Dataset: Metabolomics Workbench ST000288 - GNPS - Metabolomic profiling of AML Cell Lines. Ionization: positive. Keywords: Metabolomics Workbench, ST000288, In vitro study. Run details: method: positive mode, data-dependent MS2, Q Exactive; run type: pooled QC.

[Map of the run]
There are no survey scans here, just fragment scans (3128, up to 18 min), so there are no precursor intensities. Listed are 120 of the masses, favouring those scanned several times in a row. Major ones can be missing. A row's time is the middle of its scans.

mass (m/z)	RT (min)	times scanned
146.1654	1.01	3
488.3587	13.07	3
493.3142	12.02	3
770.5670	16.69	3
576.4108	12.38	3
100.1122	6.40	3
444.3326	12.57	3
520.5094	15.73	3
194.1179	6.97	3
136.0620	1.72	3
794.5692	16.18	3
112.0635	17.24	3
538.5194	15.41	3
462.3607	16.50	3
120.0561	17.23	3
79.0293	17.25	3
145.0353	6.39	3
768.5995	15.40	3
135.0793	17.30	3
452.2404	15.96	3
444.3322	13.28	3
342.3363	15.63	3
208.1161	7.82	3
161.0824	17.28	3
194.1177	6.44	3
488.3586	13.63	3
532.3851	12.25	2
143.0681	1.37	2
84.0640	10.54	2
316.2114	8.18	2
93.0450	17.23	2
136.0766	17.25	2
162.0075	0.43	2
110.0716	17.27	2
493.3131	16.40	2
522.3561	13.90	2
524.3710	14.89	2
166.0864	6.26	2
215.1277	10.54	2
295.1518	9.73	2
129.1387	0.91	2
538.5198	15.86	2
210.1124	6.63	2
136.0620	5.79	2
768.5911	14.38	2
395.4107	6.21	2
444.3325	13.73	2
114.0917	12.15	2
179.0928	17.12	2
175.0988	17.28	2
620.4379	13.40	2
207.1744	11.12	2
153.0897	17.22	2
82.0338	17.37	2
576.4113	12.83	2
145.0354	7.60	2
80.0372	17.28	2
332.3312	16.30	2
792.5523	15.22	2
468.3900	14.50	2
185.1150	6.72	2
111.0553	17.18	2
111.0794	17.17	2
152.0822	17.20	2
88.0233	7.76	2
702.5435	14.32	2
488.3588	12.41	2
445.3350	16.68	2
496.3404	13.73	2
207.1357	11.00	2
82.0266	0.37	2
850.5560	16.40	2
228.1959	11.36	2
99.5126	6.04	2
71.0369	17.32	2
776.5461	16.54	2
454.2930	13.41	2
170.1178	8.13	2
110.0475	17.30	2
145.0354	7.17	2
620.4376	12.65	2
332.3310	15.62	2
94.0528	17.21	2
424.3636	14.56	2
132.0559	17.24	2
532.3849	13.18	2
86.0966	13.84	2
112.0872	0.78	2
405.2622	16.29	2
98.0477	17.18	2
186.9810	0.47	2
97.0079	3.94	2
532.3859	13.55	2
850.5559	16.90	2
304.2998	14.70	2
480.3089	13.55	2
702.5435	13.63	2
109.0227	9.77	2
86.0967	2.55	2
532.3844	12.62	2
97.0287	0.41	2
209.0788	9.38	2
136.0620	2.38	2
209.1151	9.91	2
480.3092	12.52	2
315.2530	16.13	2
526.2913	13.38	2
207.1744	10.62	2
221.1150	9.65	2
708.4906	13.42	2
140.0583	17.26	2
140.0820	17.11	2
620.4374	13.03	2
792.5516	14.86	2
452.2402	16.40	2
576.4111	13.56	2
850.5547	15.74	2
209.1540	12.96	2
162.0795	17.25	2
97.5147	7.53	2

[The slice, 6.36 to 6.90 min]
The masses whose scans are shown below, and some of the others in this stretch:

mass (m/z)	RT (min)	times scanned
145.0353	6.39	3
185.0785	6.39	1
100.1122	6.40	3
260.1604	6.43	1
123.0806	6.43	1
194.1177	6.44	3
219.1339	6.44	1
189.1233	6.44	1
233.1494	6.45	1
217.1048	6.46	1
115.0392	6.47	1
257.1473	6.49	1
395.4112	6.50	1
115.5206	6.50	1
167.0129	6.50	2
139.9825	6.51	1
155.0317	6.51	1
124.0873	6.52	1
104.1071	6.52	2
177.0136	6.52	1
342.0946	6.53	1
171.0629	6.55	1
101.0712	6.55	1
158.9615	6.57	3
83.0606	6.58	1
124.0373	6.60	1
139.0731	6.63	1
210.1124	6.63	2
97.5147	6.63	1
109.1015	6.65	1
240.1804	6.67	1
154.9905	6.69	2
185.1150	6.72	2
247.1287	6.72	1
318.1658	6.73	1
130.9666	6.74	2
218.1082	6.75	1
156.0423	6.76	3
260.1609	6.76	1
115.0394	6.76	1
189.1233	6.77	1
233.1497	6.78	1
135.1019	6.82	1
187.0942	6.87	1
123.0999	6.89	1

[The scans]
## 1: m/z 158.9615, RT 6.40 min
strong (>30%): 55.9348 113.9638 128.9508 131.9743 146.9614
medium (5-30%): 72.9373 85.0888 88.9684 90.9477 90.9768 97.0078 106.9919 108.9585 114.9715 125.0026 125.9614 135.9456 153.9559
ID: Reads as salt cluster ion. Confidence 0.80.

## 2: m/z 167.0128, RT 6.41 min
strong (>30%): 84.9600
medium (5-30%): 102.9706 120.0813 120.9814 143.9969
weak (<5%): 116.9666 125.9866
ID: Probably not a sample metabolite as such: calcium adduct ion, CaC5H7N2O2+. Confidence 0.86.

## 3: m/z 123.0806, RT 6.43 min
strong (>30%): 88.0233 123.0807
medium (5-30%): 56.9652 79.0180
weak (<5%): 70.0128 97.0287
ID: Likely formula C8H10O ([M+H]+, ion C8H11O+).

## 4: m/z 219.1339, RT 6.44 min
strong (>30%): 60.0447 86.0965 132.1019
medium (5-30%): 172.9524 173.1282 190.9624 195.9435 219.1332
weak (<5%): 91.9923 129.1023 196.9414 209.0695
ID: Likely Serylleucine, CC(C)CC(NC(=O)C(N)CO)C(=O)O or a close isomer (C9H18N2O4, [M+H]+). Confidence 0.81. Likely class: Carboxylic acids and derivatives.
Assigned peaks:
219.1332 precursor
173.1282 C8H17N2O2+ loss of CH2O2
132.1019 C6H14NO2+ loss of C3H5NO2
86.0965 C5H12N+
60.0447 C2H6NO+
Possible structures for C9H18N2O4 [M+H]+ (probability):
Serylleucine, CC(C)CC(NC(=O)C(N)CO)C(=O)O 32%
Ser-Ile, CCC(C)C(NC(=O)C(N)CO)C(=O)O 5%
none of these 63%

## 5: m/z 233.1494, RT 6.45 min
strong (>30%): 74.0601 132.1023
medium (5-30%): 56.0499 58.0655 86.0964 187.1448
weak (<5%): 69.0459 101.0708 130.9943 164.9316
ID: Likely formula C10H20N2O4 ([M+H]+, ion C10H21N2O4+). Confidence 0.98. Likely class: Carboxylic acids and derivatives.
Assigned peaks:
187.1448 C9H19N2O2+ loss of CH2O2
132.1023 C6H14NO2+
86.0964 C5H12N+
74.0601 C3H8NO+
58.0655 C3H8N+
56.0499 C3H6N+

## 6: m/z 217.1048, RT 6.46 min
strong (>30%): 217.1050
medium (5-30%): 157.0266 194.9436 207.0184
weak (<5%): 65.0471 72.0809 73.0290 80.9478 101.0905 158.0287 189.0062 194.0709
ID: No confident formula. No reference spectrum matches.

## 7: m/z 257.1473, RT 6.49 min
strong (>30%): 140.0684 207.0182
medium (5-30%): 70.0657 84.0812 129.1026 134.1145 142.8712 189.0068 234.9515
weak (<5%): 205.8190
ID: No confident formula. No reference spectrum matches.

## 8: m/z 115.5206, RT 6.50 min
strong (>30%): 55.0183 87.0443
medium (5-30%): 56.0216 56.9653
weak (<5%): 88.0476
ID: No confident formula. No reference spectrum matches.

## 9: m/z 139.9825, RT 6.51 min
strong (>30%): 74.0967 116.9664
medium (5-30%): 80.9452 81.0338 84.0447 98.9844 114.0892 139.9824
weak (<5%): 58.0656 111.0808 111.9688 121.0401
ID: Reads as inorganic or metal-containing ion. Confidence 0.80.

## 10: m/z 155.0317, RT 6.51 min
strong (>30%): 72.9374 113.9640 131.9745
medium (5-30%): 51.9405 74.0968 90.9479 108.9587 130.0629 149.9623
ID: Reads as inorganic or metal-containing ion. Confidence 0.80.

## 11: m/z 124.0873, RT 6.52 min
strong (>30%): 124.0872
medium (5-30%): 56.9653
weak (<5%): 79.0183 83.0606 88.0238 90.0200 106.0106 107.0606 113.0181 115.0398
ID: Ion formula probably C6H10N3+. This ion alone may not settle the call.

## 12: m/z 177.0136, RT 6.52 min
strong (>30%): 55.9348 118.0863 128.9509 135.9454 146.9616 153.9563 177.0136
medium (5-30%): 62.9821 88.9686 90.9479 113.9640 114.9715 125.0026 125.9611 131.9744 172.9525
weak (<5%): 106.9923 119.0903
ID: Reads as inorganic or metal-containing ion. Confidence 0.80.

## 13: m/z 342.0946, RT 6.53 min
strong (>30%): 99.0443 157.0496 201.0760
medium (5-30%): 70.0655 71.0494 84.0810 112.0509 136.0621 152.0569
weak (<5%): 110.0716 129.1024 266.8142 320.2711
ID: Precursor loses C2H8NO4P to 201.0760. No confident formula. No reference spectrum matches.

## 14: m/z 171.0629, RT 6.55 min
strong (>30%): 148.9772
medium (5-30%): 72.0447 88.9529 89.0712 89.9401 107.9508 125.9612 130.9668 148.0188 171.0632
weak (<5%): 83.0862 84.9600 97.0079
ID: Ion formula probably C6H12NaO4+. The call may need more than this one scan. Much of the strong signal is not assigned to this ion.

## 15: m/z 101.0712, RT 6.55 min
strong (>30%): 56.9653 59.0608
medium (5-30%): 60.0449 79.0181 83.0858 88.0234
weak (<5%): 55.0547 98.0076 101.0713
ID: Ion formula probably C4H9N2O+. This ion alone may not settle the call. Much of the strong signal is not assigned to this ion.

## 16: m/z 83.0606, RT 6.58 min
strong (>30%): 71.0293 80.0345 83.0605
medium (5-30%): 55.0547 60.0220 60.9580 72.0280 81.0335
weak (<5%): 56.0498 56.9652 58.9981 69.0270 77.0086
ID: Likely formula C4H6N2 ([M+H]+, ion C4H7N2+). Much of the strong signal is not assigned to this ion.

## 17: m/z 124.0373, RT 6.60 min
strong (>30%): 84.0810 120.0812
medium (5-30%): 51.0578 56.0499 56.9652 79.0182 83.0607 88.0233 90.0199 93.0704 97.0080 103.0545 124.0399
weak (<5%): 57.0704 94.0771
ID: No confident formula. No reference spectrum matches.

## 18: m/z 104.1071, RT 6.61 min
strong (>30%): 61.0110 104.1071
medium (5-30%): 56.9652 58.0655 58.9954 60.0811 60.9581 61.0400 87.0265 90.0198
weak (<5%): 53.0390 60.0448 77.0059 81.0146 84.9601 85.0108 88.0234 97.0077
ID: Likely formula C5H14NO ([M]+, ion C5H14NO+).

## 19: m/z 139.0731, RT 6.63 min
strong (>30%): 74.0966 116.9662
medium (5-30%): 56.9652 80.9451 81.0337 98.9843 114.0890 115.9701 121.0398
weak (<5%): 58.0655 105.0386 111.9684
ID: No confident formula. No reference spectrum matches.

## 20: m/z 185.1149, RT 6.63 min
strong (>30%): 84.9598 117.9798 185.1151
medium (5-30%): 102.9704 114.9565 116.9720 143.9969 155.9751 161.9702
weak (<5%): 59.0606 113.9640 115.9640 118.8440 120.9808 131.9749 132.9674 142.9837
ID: Reads as inorganic or metal-containing ion. Confidence 0.80.

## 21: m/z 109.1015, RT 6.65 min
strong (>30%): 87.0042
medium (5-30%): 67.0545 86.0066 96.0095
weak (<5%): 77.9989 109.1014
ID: Ion formula probably C8H13+. The call may need more than this one scan. Much of the strong signal is not assigned to this ion.

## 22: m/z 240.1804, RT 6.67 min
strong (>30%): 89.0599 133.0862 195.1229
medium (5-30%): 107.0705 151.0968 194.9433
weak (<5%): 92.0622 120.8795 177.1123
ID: [M+NH4]+ of C10H22O5, probably 3,6,9,12-Tetraoxatetradecan-1-ol, CCOCCOCCOCCOCCO. Confidence 0.75. Likely class: Organooxygen compounds.
Assigned peaks:
195.1229 C8H19O5+ loss of C2H7N
177.1123 C8H17O4+
151.0968 C6H15O4+ (*OCCOCCOCCO)
107.0705 C4H11O3+ (*OCCOCCO)
89.0599 C4H9O2+
Possible structures for C10H22O5 [M+NH4]+ (probability):
3,6,9,12-Tetraoxatetradecan-1-ol, CCOCCOCCOCCOCCO 75%
none of these 25%

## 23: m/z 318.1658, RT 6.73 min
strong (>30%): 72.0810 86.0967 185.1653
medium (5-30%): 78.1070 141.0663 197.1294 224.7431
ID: Ion formula probably C13H24N3O6+. The call may need more than this one scan. Confidence 0.56.
Assigned peaks:
197.1294 C10H17N2O2+
185.1653 C10H21N2O+
141.0663 C6H9N2O2+
86.0967 C5H12N+
72.0810 C4H10N+

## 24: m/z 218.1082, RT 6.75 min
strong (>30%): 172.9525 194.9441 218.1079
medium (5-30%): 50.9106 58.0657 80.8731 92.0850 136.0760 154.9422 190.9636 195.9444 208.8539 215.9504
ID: No confident formula. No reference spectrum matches.

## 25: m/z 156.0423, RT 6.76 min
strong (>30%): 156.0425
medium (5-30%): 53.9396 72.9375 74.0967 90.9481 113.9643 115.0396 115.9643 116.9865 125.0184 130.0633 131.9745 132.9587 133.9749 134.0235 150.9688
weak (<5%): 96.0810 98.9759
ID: No confident formula. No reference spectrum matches.

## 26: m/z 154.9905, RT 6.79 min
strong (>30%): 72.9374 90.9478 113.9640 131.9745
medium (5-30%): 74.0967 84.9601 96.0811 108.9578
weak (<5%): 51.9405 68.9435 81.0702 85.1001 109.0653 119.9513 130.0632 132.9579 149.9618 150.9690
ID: Reads as inorganic or metal-containing ion. Confidence 0.80.

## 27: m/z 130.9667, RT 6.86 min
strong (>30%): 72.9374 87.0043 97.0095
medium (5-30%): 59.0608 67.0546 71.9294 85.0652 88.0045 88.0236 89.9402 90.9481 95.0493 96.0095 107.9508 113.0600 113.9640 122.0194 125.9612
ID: Probably not a sample metabolite as such: iron adduct ion, FeC2H5NO2+. Confidence 0.97.

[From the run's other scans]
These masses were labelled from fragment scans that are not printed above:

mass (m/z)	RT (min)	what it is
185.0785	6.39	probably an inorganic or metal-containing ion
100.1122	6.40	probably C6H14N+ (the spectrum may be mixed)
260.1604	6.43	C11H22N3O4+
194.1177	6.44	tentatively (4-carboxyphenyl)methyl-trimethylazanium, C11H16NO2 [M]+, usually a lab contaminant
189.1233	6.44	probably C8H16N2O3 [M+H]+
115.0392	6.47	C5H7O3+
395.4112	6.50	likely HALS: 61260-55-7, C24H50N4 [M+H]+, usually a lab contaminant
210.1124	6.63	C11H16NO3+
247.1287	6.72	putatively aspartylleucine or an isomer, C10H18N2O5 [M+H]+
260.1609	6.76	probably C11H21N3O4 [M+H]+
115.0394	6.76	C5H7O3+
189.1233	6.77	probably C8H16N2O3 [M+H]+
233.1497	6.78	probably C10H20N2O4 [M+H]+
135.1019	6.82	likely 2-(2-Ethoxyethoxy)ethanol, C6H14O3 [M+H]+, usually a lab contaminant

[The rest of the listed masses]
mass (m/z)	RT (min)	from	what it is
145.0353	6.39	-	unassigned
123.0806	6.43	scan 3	probably C8H10O [M+H]+
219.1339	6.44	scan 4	likely Serylleucine or an isomer, C9H18N2O4 [M+H]+
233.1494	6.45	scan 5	probably C10H20N2O4 [M+H]+
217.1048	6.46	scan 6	unassigned
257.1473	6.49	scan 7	unassigned
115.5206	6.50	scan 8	unassigned
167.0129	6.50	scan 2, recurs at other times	probably a calcium adduct ion (perhaps background, or a peak's tail)
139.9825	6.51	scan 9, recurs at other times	probably an inorganic or metal-containing ion (perhaps background, or a peak's tail)
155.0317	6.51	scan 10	probably an inorganic or metal-containing ion
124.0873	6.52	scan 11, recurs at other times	tentatively C6H10N3+ (perhaps background, or a peak's tail)
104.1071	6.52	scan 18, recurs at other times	probably C5H14NO [M]+ (perhaps background, or a peak's tail)
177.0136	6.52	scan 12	probably an inorganic or metal-containing ion
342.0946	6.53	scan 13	unassigned
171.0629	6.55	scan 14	tentatively C6H12NaO4+ (the spectrum may be mixed)
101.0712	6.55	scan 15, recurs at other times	tentatively C4H9N2O+ (the spectrum may be mixed) (perhaps background, or a peak's tail)
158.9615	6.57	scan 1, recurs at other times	probably a salt cluster ion (perhaps background, or a peak's tail)
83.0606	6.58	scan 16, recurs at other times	probably C4H6N2 [M+H]+ (the spectrum may be mixed) (perhaps background, or a peak's tail)
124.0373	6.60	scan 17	unassigned
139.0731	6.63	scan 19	unassigned
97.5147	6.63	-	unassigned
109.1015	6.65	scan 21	tentatively C8H13+ (the spectrum may be mixed)
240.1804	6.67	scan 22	likely 3,6,9,12-Tetraoxatetradecan-1-ol, C10H22O5 [M+NH4]+, usually a lab contaminant
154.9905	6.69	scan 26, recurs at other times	probably an inorganic or metal-containing ion (perhaps background, or a peak's tail)
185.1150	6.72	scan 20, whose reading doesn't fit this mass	unassigned
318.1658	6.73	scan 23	tentatively C13H24N3O6+
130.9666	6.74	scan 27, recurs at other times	probably an iron adduct ion (perhaps background, or a peak's tail)
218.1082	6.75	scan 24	unassigned
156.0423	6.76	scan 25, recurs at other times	unassigned (perhaps background, or a peak's tail)
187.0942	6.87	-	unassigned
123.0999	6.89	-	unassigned